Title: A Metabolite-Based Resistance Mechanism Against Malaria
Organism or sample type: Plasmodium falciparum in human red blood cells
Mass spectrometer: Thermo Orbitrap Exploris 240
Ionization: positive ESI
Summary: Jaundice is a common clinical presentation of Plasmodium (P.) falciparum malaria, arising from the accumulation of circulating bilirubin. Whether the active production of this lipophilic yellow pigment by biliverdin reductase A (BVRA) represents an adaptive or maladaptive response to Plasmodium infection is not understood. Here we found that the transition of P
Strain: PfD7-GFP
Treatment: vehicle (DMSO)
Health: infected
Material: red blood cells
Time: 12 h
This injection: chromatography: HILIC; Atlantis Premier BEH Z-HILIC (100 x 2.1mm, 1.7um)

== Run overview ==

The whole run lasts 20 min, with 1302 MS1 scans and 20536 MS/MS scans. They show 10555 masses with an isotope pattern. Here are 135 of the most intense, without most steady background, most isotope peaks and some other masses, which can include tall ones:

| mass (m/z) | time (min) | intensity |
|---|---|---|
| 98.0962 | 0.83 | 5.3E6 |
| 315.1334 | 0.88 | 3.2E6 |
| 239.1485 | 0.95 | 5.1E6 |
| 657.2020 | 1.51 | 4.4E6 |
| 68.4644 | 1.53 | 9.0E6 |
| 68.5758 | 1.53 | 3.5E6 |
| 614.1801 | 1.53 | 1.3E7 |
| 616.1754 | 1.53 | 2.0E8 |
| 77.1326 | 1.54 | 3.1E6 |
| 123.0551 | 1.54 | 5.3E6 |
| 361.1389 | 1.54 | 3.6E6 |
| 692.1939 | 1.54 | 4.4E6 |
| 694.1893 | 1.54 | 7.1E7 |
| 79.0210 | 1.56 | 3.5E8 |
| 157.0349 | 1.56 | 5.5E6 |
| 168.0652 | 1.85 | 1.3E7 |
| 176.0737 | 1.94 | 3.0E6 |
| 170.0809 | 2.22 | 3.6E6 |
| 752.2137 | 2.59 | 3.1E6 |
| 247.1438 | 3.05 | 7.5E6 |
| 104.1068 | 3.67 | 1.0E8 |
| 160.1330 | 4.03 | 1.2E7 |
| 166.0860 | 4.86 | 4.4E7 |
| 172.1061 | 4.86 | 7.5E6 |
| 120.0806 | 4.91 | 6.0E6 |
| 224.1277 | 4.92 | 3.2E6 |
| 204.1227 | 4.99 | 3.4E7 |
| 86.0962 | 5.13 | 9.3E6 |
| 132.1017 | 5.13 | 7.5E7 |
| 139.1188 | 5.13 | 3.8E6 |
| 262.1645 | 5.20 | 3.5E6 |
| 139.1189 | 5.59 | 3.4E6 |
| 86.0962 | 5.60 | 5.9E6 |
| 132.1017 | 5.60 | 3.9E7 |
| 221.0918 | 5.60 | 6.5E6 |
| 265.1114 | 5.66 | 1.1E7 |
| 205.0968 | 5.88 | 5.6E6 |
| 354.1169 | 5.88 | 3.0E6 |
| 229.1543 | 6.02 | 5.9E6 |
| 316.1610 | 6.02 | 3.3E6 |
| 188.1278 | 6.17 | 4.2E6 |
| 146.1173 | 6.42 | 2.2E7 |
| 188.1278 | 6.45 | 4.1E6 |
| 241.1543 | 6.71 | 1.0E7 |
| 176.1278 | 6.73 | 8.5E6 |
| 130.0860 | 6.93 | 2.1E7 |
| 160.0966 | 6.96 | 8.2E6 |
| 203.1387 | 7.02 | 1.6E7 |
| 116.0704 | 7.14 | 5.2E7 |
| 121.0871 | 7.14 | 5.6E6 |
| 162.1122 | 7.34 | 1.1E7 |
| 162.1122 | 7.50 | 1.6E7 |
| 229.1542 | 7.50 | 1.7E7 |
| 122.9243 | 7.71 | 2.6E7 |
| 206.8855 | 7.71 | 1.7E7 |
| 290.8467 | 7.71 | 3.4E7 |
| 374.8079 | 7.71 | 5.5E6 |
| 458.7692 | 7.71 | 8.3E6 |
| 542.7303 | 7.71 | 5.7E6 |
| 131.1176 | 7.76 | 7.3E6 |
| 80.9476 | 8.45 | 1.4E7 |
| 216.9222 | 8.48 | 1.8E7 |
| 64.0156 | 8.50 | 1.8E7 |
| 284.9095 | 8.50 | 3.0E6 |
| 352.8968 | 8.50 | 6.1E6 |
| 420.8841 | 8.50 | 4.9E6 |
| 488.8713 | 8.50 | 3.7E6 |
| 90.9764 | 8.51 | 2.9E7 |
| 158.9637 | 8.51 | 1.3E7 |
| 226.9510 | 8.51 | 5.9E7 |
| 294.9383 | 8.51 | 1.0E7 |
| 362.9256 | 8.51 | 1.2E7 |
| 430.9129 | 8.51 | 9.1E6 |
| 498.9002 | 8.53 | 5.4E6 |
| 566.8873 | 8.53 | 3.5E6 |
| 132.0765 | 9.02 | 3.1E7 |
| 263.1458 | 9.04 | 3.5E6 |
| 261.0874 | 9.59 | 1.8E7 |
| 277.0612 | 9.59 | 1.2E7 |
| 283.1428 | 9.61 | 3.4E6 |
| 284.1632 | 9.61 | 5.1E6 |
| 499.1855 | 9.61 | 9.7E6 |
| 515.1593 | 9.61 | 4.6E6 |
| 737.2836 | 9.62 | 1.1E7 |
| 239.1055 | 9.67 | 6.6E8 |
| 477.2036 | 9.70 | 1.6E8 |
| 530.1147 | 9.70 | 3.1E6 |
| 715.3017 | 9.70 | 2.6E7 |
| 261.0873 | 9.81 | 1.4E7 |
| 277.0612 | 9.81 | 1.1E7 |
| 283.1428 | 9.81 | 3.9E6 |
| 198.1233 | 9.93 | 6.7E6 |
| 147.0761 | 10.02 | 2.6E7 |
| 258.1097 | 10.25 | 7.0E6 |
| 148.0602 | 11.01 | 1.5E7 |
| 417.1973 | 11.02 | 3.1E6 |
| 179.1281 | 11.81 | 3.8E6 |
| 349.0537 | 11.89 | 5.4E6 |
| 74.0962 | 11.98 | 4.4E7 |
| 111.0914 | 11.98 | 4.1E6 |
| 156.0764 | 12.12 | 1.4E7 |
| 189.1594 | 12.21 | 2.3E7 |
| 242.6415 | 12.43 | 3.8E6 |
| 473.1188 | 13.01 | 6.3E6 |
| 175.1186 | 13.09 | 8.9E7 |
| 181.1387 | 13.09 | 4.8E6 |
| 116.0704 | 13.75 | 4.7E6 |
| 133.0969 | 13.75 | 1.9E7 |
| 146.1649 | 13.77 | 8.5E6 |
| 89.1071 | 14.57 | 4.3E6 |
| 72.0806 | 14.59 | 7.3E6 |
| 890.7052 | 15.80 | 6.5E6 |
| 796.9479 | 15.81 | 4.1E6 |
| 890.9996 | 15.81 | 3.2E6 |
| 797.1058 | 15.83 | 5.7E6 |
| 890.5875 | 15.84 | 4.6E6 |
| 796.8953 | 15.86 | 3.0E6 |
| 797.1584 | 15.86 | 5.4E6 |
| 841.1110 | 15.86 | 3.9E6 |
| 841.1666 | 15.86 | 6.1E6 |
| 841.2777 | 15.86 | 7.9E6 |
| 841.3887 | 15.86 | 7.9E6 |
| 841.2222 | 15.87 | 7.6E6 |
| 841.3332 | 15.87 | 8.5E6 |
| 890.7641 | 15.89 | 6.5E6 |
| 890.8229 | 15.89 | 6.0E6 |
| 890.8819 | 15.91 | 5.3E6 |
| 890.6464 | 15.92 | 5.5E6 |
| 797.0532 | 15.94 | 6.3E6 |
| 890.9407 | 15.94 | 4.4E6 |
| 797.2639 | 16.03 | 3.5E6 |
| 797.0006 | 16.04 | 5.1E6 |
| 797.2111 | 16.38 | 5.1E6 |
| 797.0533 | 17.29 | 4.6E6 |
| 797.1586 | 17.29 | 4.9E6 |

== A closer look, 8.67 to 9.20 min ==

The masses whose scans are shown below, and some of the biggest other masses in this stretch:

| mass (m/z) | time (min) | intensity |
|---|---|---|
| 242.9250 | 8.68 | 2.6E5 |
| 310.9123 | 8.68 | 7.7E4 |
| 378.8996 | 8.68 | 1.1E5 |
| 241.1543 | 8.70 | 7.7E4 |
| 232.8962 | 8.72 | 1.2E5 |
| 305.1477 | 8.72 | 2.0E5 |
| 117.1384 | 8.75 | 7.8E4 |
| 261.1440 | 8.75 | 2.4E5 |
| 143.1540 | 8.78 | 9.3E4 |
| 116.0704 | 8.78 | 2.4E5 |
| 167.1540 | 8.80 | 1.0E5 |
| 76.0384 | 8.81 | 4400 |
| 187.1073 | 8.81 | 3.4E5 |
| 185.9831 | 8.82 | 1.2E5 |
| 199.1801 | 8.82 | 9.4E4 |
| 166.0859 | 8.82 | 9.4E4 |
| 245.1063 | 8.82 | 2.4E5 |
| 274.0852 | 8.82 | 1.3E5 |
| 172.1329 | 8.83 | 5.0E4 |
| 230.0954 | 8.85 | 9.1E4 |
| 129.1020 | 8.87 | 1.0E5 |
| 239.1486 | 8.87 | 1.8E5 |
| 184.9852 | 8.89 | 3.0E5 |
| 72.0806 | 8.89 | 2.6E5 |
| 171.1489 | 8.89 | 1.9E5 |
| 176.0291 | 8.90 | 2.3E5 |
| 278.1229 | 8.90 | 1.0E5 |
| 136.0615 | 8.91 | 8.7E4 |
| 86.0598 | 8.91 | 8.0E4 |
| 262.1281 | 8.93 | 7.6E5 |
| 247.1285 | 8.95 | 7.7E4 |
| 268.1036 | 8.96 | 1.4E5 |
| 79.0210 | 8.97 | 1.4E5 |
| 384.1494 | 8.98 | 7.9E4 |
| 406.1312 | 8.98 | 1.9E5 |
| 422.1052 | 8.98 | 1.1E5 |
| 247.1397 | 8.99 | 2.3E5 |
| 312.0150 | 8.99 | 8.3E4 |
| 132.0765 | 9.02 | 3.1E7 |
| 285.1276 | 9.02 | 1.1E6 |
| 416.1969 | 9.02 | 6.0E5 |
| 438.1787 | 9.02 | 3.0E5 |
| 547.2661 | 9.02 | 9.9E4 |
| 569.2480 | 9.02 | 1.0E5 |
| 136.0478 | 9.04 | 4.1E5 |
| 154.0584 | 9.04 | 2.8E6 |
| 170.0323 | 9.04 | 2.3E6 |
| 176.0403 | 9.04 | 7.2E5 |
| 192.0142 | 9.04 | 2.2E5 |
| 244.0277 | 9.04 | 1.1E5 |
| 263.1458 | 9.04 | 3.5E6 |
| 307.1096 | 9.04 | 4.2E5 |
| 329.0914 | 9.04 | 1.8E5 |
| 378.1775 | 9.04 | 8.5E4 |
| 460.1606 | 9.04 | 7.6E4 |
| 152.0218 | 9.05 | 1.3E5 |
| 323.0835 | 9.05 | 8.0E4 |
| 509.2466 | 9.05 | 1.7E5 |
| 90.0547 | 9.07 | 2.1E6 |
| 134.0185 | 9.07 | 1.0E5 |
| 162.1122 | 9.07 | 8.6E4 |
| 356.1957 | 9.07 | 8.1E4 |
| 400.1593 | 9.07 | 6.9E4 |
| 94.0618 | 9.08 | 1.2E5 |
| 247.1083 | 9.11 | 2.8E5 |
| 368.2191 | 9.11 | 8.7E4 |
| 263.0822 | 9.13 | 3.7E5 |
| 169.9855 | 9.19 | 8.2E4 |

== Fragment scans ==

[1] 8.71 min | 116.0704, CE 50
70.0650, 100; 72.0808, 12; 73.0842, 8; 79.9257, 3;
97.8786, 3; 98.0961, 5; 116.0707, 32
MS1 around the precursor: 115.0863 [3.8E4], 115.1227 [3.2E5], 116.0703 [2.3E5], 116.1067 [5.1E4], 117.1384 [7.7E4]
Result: C5H9NO2, seen as [M+H]+; assigned to Proline, O=C(O)C1CCCN1. Likely class: Carboxylic acids and derivatives.
Structure candidates for C5H9NO2 [M+H]+, most likely first:
- Proline, O=C(O)C1CCCN1, p=95%
- something else, p=5%
Assigned peaks:
- 116.0707: C5H10NO2+ precursor
- 72.0808: C4H10N+ loss of CO2
- 70.0650: C4H8N+ pyrrolinium (proline/pyrrolidine immonium)

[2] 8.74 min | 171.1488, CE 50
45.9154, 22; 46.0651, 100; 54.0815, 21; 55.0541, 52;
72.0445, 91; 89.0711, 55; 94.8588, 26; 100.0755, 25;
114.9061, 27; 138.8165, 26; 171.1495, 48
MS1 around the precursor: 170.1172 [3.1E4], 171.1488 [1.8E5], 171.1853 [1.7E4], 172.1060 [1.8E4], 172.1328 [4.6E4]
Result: Ion C9H19N2O+, likely [M+H]+ of C9H18N2O; structure open. Likely class: Organic carbonic acids and derivatives.
Structure candidates for C9H18N2O [M+H]+, most likely first:
- 3-Cyclohexyl-1,1-dimethylurea, CN(C)C(=O)NC1CCCCC1, p=30%
- something else, p=70%
Assigned peaks:
- 171.1495: C9H19N2O+ precursor
- 100.0755: C5H10NO+ loss of C4H9N
- 89.0711: C3H9N2O+ loss of C6H10
- 72.0445: C3H6NO+ loss of C6H13N
- 55.0541: C4H7+ loss of C5H12N2O
- 46.0651: C2H8N+ loss of C7H11NO

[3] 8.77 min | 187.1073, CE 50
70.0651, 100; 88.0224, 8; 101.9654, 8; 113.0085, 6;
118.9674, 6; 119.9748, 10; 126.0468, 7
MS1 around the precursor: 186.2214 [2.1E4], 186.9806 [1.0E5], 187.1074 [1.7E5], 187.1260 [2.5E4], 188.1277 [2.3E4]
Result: Ion C8H15N2O3+, likely [M+H]+ of C8H14N2O3; structure open.
Structure candidates for C8H14N2O3 [M+H]+, most likely first:
- H-pro-ala-oh, CC(NC(=O)C1CCCN1)C(=O)O, p=21%
- Alanyl-proline, CC(N)C(=O)N1CCCC1C(=O)O, p=4%
- something else, p=75%
Assigned peaks:
- 70.0651: C4H8N+ loss of C4H7NO3

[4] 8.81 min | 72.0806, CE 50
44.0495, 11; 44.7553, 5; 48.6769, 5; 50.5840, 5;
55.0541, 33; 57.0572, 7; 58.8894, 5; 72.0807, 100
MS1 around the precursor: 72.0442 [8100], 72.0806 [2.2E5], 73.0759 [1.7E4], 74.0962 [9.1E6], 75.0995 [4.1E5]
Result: Ion C4H10N+, likely [M+H]+ of C4H9N; structure open.
Structure candidates, most likely first:
- Pyrrolidine, C1CCNC1 as [M+H]+, p=21%
- 1-amino-2-methylpropan-2-ol, CC(C)(O)CN as [M+H-H2O]+, p=5%
- something else, p=74%
Assigned peaks:
- 72.0807: C4H10N+ precursor
- 55.0541: C4H7+ loss of NH3
- 44.0495: C2H6N+ loss of C2H4

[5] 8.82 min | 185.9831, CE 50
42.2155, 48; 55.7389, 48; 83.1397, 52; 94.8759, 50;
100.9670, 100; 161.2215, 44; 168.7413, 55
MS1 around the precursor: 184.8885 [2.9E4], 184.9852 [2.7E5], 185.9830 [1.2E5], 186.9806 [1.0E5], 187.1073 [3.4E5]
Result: Likely inorganic or metal-containing ion. A better scan would help confirm this.

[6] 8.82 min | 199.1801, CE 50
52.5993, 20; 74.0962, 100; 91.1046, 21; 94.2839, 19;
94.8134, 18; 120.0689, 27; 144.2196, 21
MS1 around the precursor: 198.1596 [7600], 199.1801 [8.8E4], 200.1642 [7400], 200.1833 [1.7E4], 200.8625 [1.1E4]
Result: Ion C11H23N2O+, likely [M+H]+ of C11H22N2O; structure open. Much of the strong signal is not assigned to this ion.

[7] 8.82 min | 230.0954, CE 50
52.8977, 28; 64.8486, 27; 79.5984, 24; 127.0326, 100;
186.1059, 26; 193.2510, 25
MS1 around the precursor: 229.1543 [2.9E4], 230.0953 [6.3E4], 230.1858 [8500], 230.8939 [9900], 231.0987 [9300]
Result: The ion is C9H16N3O2S+. Likely class: Carboxylic acids and derivatives.
Assigned peaks:
- 186.1059: C8H16N3S+ loss of CO2
- 127.0326: C5H7N2S+ loss of C4H9NO2

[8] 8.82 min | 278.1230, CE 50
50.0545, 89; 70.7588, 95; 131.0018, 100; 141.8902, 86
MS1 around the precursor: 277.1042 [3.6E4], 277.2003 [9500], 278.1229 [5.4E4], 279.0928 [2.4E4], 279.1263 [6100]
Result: The ion is C11H20NO7+. A better scan would help confirm this. Much of the strong signal is not assigned to this ion.

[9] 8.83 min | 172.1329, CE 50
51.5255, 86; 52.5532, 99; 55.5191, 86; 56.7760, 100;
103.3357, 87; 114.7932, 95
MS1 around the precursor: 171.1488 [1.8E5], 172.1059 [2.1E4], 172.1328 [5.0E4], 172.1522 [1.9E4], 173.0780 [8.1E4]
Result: The ion is C9H18NO2+. A better scan would help confirm this. Much of the strong signal is not assigned to this ion. The spectrum may be mixed.

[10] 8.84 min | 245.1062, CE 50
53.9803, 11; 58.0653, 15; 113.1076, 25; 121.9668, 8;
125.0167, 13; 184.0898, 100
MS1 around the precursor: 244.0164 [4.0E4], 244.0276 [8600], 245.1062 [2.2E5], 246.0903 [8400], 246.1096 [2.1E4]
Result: The ion is C9H17N4O2S+. A better scan would help confirm this.
Assigned peaks:
- 184.0898: C8H14N3S+ loss of CH3NO2
- 125.0167: C5H5N2S+ loss of C4H12N2O2
- 113.1076: C6H13N2+ loss of C3H4N2O2S
- 58.0653: C3H8N+ loss of C6H9N3O2S

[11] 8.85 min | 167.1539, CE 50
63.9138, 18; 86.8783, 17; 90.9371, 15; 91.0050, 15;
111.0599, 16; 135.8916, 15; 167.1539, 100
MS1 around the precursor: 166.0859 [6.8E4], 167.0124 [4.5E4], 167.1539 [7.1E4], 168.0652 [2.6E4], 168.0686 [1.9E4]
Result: The ion is C10H19N2+. A better scan would help confirm this.

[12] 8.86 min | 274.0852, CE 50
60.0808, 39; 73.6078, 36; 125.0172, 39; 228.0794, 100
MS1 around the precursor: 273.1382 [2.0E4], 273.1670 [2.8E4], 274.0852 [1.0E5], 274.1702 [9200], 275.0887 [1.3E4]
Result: Best ion formula, uncertain: C10H16N3O4S+.
Assigned peaks:
- 228.0794: C9H14N3O2S+ loss of CH2O2
- 125.0172: C5H5N2S+ loss of C5H11NO4
- 60.0808: C3H10N+

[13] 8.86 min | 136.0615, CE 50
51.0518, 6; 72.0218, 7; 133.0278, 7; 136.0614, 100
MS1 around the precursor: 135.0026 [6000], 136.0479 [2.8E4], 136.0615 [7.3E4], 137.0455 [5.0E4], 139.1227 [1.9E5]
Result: Best ion formula, uncertain: C5H6N5+.

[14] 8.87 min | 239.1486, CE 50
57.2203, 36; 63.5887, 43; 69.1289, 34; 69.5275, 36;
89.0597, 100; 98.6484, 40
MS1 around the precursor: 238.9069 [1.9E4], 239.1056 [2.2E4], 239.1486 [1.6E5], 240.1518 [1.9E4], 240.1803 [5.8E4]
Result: The ion is C10H23O6+. A better scan would help confirm this. Much of the strong signal is not assigned to this ion.

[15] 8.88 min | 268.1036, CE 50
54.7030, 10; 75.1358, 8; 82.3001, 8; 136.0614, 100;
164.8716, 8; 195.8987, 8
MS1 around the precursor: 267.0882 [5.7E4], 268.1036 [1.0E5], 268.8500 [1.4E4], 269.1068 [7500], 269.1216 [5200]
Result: The ion is C10H14N5O4+.
Structure candidates for C10H13N5O4 [M+H]+, most likely first:
- 2-(hydroxymethyl)-5-(2-imino-1H-purin-9-yl)oxolane-3,4-diol, N=c1nc2c(c[nH]1)ncn2C1OC(CO)C(O)C1O, p=15%
- Adenosine, Nc1ncnc2c1ncn2C1OC(CO)C(O)C1O, p=5%
- 2-(6-aminopurin-9-yl)oxane-3,4,5-triol, Nc1ncnc2c1ncn2C1OCC(O)C(O)C1O, p=4%
- something else, p=76%
Assigned peaks:
- 136.0614: C5H6N5+ loss of C5H8O4

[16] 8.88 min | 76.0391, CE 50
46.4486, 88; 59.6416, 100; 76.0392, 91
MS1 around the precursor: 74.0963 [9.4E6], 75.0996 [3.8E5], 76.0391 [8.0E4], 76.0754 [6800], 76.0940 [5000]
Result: Best ion formula, uncertain: C2H6NO2+. A better scan would help confirm this.

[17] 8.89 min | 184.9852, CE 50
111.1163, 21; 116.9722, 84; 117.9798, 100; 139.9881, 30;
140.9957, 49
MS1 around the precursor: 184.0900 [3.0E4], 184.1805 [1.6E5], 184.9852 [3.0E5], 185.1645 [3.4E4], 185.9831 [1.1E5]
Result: Likely inorganic or metal-containing ion. A better scan would help confirm this.

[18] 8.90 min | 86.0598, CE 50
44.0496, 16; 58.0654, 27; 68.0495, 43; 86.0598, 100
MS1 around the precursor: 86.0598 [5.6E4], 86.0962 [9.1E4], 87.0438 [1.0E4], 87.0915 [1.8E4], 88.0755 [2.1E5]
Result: The ion is C4H8NO+. May be an in-source fragment.
Assigned peaks:
- 86.0598: C4H8NO+ precursor
- 68.0495: C4H6N+ loss of H2O
- 58.0654: C3H8N+ loss of CO
- 44.0496: C2H6N+ loss of C2H2O

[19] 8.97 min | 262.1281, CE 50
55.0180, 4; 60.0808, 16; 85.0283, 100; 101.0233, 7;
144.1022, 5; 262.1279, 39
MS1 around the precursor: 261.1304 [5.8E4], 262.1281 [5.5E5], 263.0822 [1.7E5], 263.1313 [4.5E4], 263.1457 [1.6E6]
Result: Fragments are those of a acylcarnitine. Mass fits CAR 4:1;O2, C11H19NO6, as [M+H]+.
Assigned peaks:
- 262.1279: C11H20NO6+ precursor
- 144.1022: C7H14NO2+ loss of C4H6O4
- 101.0233: C4H5O3+ loss of C7H15NO3
- 85.0283: C4H5O2+ loss of C7H15NO4
- 60.0808: C3H10N+
- 55.0180: C3H3O+

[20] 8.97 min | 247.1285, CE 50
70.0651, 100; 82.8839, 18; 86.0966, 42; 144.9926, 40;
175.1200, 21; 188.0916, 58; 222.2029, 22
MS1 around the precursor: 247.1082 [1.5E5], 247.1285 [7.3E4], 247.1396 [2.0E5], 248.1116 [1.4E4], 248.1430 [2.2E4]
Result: Ranked ion formulas (unconfirmed): C10H19N2O5+, score 0.68. The first would be C10H18N2O5 as [M+H]+. If C10H19N2O5+: fragments: 188.0916 C8H14NO4+, 86.0966 C5H12N+, 70.0651 C4H8N+. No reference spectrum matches. The spectrum may be mixed.

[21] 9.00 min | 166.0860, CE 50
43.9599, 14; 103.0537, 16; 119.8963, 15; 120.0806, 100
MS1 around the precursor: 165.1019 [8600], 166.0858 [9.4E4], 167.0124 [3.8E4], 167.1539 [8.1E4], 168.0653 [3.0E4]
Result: Ion C9H12NO2+, likely [M+H]+ of C9H11NO2; structure open.
Structure candidates for C9H11NO2 [M+H]+, most likely first:
- Phenylalanine, NC(Cc1ccccc1)C(=O)O, p=37%
- something else, p=63%
Assigned peaks:
- 120.0806: C8H10N+ loss of CH2O2
- 103.0537: C8H7+ loss of CH5NO2

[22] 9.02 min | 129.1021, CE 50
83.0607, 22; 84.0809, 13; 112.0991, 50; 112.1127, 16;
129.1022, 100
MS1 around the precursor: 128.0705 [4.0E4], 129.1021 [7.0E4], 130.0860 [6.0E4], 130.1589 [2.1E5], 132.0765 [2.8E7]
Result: The ion is C6H13N2O+.
Structure candidates for C6H12N2O [M+H]+, most likely first:
- 1-oxido-4-aza-1-azoniabicyclo[2.2.2]octane, [O-][N+]12CCN(CC1)CC2, p=22%
- 6-hydroxy-1,6-diazabicyclo[3.2.1]octane, ON1CN2CCCC1C2, p=4%
- something else, p=74%
Assigned peaks:
- 129.1022: C6H13N2O+ precursor
- 84.0809: C5H10N+ loss of CH3NO
- 83.0607: C4H7N2+ loss of C2H6O

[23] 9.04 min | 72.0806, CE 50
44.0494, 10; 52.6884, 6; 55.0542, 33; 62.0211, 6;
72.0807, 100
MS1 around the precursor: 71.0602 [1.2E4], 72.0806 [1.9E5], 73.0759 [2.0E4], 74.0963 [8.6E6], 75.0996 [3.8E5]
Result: Ion C4H10N+, likely [M+H]+ of C4H9N; structure open.
Structure candidates for C4H9N [M+H]+, most likely first:
- Pyrrolidine, C1CCNC1, p=18%
- something else, p=82%
Assigned peaks:
- 72.0807: C4H10N+ precursor
- 55.0542: C4H7+ loss of NH3
- 44.0494: C2H6N+ loss of C2H4

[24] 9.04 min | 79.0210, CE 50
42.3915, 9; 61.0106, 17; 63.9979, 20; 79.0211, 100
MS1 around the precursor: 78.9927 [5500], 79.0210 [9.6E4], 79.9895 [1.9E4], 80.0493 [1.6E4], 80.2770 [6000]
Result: [M+H]+ of C2H6OS, probably Dimethyl sulfoxide, C[S+](C)[O-].
Structure candidates for C2H6OS [M+H]+, most likely first:
- Dimethyl sulfoxide, C[S+](C)[O-], p=89%
- something else, p=11%
Assigned peaks:
- 79.0211: C2H7OS+ precursor
- 61.0106: C2H5S+ loss of H2O

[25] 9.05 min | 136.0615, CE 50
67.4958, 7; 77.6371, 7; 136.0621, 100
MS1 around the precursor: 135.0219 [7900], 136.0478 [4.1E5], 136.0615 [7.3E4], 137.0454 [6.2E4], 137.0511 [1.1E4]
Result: Best ion formula, uncertain: C5H6N5+. A better scan would help confirm this. The spectrum may be mixed.

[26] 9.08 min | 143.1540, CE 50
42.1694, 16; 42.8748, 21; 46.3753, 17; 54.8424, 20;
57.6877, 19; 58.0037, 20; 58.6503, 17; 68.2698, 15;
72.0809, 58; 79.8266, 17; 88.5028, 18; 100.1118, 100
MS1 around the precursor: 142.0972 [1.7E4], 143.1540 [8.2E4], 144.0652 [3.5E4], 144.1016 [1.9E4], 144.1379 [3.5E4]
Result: The ion is C8H19N2+. Much of the strong signal is not assigned to this ion.

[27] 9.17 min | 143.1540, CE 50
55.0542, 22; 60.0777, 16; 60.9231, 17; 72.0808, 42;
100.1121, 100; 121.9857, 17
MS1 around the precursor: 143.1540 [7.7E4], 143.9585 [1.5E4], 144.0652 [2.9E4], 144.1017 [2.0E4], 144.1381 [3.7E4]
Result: The ion is C8H19N2+.
Assigned peaks:
- 100.1121: C6H14N+ loss of C2H5N
- 72.0808: C4H10N+ loss of C4H9N
- 55.0542: C4H7+ loss of C4H12N2

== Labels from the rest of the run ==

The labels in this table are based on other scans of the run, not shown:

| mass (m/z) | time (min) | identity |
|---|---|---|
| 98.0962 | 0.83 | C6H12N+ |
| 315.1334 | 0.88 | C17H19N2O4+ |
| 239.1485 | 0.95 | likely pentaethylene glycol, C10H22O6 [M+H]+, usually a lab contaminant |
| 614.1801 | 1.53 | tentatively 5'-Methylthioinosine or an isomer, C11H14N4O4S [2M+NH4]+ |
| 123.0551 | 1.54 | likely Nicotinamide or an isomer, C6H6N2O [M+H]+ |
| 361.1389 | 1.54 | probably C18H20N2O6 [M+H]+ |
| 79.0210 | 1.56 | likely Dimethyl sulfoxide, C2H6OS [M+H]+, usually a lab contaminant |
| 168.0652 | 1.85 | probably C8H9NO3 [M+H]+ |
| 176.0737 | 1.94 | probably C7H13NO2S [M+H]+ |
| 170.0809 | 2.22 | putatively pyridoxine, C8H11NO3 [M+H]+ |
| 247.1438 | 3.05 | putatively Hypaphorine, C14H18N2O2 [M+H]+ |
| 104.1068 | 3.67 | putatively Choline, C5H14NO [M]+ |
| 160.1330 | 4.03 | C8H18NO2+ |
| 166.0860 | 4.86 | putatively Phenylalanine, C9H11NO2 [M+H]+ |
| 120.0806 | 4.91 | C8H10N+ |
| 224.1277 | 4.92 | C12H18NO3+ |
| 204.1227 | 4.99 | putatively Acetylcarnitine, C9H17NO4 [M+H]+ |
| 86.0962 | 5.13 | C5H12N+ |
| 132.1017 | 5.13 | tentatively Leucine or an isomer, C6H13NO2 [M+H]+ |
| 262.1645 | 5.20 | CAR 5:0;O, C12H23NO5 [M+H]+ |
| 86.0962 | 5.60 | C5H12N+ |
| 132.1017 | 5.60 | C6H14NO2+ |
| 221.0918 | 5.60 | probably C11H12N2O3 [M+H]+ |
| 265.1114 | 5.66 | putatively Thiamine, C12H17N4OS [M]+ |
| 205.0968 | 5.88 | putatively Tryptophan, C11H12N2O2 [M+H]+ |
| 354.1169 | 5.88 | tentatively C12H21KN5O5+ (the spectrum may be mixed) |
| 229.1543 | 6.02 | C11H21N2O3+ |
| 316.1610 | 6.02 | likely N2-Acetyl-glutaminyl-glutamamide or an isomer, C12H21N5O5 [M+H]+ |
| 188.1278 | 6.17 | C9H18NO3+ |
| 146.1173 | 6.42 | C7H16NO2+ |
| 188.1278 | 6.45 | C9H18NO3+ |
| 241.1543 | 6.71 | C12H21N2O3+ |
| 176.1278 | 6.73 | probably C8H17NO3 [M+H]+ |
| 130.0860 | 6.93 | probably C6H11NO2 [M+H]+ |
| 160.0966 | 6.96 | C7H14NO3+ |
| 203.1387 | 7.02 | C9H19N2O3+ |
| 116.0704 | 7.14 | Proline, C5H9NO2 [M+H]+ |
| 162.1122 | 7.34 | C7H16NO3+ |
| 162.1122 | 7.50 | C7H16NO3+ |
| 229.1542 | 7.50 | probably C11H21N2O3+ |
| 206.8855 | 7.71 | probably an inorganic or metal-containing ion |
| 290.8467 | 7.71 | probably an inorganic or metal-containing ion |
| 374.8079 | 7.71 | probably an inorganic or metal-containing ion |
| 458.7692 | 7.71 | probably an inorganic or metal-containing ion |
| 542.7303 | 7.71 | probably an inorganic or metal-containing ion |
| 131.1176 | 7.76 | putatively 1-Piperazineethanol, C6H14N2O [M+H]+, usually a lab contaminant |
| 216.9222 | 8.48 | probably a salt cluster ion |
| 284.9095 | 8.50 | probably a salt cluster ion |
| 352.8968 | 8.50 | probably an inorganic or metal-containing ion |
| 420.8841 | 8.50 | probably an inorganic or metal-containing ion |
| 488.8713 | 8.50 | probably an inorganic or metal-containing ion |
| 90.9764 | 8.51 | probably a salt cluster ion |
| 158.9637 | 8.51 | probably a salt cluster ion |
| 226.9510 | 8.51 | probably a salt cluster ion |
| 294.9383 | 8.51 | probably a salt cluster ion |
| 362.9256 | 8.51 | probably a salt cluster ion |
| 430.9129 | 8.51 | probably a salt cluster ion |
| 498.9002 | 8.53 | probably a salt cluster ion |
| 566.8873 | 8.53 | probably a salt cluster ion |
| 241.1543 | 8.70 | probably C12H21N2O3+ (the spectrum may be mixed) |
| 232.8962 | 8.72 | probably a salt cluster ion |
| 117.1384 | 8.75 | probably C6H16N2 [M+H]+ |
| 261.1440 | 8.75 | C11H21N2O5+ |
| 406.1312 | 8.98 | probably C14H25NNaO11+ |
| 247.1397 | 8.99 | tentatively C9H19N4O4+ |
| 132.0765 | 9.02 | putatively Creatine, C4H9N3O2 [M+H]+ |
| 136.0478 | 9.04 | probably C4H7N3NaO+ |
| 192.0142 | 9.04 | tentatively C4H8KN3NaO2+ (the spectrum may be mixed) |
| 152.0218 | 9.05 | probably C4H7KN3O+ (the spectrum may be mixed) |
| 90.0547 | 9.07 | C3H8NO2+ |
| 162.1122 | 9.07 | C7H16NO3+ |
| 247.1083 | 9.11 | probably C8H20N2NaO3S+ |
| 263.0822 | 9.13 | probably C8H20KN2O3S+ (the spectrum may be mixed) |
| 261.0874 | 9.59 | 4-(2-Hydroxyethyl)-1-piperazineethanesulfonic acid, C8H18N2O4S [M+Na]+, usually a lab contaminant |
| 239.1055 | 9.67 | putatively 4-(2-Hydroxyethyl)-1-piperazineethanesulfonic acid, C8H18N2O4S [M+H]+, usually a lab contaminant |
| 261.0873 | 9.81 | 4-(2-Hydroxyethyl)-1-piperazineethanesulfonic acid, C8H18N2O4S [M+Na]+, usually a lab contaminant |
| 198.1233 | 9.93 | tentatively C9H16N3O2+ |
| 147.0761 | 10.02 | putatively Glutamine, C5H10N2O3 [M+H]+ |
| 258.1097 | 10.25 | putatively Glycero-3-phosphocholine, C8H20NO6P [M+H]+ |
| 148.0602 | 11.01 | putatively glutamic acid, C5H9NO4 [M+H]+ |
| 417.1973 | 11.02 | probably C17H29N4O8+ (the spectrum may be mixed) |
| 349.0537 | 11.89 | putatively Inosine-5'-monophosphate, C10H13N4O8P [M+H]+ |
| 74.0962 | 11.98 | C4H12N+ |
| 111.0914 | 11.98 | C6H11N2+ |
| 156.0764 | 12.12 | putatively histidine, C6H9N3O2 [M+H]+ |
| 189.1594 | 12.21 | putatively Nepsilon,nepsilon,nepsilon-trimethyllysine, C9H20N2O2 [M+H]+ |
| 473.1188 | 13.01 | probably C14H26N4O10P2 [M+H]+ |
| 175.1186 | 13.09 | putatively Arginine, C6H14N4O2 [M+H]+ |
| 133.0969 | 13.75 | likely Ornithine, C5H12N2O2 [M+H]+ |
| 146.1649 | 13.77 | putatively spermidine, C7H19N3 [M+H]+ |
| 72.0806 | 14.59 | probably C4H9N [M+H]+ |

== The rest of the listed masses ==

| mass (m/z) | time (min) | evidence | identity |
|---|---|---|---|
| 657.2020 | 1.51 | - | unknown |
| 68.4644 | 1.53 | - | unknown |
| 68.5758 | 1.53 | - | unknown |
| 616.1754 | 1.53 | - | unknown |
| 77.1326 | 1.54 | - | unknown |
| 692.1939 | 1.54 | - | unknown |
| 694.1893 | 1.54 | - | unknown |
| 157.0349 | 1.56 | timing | probably [2M+H]+ of the molecule that gives 79.0210 (likely Dimethyl sulfoxide), usually a lab contaminant |
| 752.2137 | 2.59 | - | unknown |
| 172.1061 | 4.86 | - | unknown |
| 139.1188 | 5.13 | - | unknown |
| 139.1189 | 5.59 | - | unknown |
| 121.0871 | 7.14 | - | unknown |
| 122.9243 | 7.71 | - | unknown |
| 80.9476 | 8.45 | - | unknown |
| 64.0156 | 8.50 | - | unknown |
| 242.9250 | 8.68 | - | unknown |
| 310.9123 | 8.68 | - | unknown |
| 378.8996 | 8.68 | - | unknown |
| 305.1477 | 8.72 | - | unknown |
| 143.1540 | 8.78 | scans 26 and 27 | probably C8H19N2+ (the spectrum may be mixed) |
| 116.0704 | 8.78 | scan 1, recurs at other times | Proline, C5H9NO2 [M+H]+ (perhaps background, or a peak's tail) |
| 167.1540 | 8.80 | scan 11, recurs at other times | probably C10H19N2+ (perhaps background, or a peak's tail) |
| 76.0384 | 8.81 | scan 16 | tentatively C2H6NO2+ |
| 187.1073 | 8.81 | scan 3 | probably C8H14N2O3 [M+H]+ |
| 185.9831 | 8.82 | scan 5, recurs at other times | probably an inorganic or metal-containing ion (perhaps background, or a peak's tail) |
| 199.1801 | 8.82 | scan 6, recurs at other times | probably C11H22N2O [M+H]+ (the spectrum may be mixed) (perhaps background, or a peak's tail) |
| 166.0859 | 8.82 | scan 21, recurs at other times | probably C9H11NO2 [M+H]+ (perhaps background, or a peak's tail) |
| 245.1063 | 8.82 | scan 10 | probably C9H17N4O2S+ |
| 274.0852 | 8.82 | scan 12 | tentatively C10H16N3O4S+ |
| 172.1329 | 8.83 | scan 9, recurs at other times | probably C9H18NO2+ (the spectrum may be mixed) (perhaps background, or a peak's tail) |
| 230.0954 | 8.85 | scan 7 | C9H16N3O2S+ |
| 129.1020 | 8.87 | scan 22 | C6H13N2O+ |
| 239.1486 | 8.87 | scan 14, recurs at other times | probably C10H23O6+ (the spectrum may be mixed) (perhaps background, or a peak's tail) |
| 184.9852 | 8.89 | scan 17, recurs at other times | probably an inorganic or metal-containing ion (perhaps background, or a peak's tail) |
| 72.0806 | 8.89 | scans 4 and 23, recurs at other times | probably C4H9N [M+H]+ (perhaps background, or a peak's tail) |
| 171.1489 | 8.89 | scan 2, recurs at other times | probably C9H18N2O [M+H]+ (perhaps background, or a peak's tail) |
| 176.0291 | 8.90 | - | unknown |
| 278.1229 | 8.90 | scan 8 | probably C11H20NO7+ (the spectrum may be mixed) |
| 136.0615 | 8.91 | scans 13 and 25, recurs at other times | tentatively C5H6N5+ (perhaps background, or a peak's tail) |
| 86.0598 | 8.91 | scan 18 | C4H8NO+ |
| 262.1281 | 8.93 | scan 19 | CAR 4:1;O2, C11H19NO6 [M+H]+ |
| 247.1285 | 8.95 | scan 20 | unknown |
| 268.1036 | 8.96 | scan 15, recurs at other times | C10H14N5O4+ (perhaps background, or a peak's tail) |
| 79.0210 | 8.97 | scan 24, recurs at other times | likely Dimethyl sulfoxide, C2H6OS [M+H]+, usually a lab contaminant (perhaps background, or a peak's tail) |
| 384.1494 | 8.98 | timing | probably [M+H]+ of the molecule that gives 406.1312 (C14H25NO11) |
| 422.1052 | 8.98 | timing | probably [M+K]+ of the molecule that gives 406.1312 (C14H25NO11) |
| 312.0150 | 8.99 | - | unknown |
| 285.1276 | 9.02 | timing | probably [2M+Na]+ of the molecule that gives 132.0765 (putatively Creatine) |
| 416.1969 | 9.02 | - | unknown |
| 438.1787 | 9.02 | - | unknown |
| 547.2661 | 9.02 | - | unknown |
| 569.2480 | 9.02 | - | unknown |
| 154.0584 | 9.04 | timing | probably [M+Na]+ of the molecule that gives 132.0765 (putatively Creatine) |
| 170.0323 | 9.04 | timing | probably [M+K]+ of the molecule that gives 132.0765 (putatively Creatine) |
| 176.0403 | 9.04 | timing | probably [M+2Na-H]+ of the molecule that gives 132.0765 (putatively Creatine) |
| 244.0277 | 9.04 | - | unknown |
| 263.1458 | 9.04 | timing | probably [2M+H]+ of the molecule that gives 132.0765 (putatively Creatine) |
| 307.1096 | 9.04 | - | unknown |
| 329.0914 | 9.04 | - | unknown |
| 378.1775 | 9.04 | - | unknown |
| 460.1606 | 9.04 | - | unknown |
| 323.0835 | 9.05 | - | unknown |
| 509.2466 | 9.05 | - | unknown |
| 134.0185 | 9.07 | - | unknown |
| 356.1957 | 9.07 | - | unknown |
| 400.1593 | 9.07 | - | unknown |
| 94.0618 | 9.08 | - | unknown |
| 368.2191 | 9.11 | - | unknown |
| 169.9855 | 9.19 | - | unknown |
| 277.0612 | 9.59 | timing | probably [M+K]+ of the molecule that gives 261.0874 (C8H18N2O4S), usually a lab contaminant |
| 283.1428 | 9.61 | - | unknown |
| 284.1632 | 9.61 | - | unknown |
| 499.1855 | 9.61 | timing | probably [2M+Na]+ of the molecule that gives 261.0874 (C8H18N2O4S), usually a lab contaminant |
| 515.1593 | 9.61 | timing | probably [2M+K]+ of the molecule that gives 261.0874 (C8H18N2O4S), usually a lab contaminant |
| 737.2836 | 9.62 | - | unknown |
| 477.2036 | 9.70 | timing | probably [2M+H]+ of the molecule that gives 239.1055 (C8H18N2O4S), usually a lab contaminant |
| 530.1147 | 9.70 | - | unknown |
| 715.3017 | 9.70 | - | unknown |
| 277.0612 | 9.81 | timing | probably [M+K]+ of the molecule that gives 261.0873 (C8H18N2O4S), usually a lab contaminant |
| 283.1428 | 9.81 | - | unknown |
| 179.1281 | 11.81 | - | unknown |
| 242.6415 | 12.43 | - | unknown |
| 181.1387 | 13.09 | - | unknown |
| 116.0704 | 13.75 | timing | probably [M+H-NH3]+ of the molecule that gives 133.0969 (likely Ornithine) |
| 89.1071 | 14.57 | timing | probably [M+NH4]+ of the molecule that gives 72.0806 (C4H9N) |
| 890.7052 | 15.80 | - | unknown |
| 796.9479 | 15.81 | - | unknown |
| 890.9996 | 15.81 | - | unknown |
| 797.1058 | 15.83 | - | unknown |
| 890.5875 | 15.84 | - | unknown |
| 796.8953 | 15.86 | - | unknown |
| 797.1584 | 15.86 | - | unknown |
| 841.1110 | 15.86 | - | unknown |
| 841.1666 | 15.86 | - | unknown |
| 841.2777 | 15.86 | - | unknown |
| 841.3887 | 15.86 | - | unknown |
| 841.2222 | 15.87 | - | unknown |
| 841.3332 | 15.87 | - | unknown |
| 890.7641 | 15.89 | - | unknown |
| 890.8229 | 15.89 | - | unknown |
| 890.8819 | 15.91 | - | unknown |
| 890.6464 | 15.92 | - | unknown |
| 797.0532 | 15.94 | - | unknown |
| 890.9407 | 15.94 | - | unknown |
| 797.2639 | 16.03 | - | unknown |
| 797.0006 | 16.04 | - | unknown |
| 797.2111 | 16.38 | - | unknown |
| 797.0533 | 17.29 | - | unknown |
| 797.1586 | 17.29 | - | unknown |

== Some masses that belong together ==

- At 1.56 min, 2 masses probably come from one molecule, likely Dimethyl sulfoxide (C2H6OS), usually a lab contaminant: 79.0210 [M+H]+ and 157.0349 [2M+H]+.
- At 8.98 min, 3 masses probably come from one molecule, C14H25NO11: 406.1312 [M+Na]+, 384.1494 [M+H]+ and 422.1052 [M+K]+.
- At 9.02 min, 6 masses probably come from one molecule, putatively Creatine (C4H9N3O2): 132.0765 [M+H]+, 154.0584 [M+Na]+, 170.0323 [M+K]+, 176.0403 [M+2Na-H]+, 263.1458 [2M+H]+ and 285.1276 [2M+Na]+.
- At 9.59 min, 4 masses probably come from one molecule, 4-(2-Hydroxyethyl)-1-piperazineethanesulfonic acid (C8H18N2O4S), usually a lab contaminant: 261.0874 [M+Na]+, 277.0612 [M+K]+, 499.1855 [2M+Na]+ and 515.1593 [2M+K]+.
- At 9.67 min, 2 masses probably come from one molecule, putatively 4-(2-Hydroxyethyl)-1-piperazineethanesulfonic acid (C8H18N2O4S), usually a lab contaminant: 239.1055 [M+H]+ and 477.2036 [2M+H]+.
- At 9.81 min, 2 masses probably come from one molecule, 4-(2-Hydroxyethyl)-1-piperazineethanesulfonic acid (C8H18N2O4S), usually a lab contaminant: 261.0873 [M+Na]+ and 277.0612 [M+K]+.
- At 13.75 min, 2 masses probably come from one molecule, likely Ornithine (C5H12N2O2): 133.0969 [M+H]+ and 116.0704 [M+H-NH3]+.
- At 14.59 min, 2 masses probably come from one molecule, C4H9N: 72.0806 [M+H]+ and 89.1071 [M+NH4]+.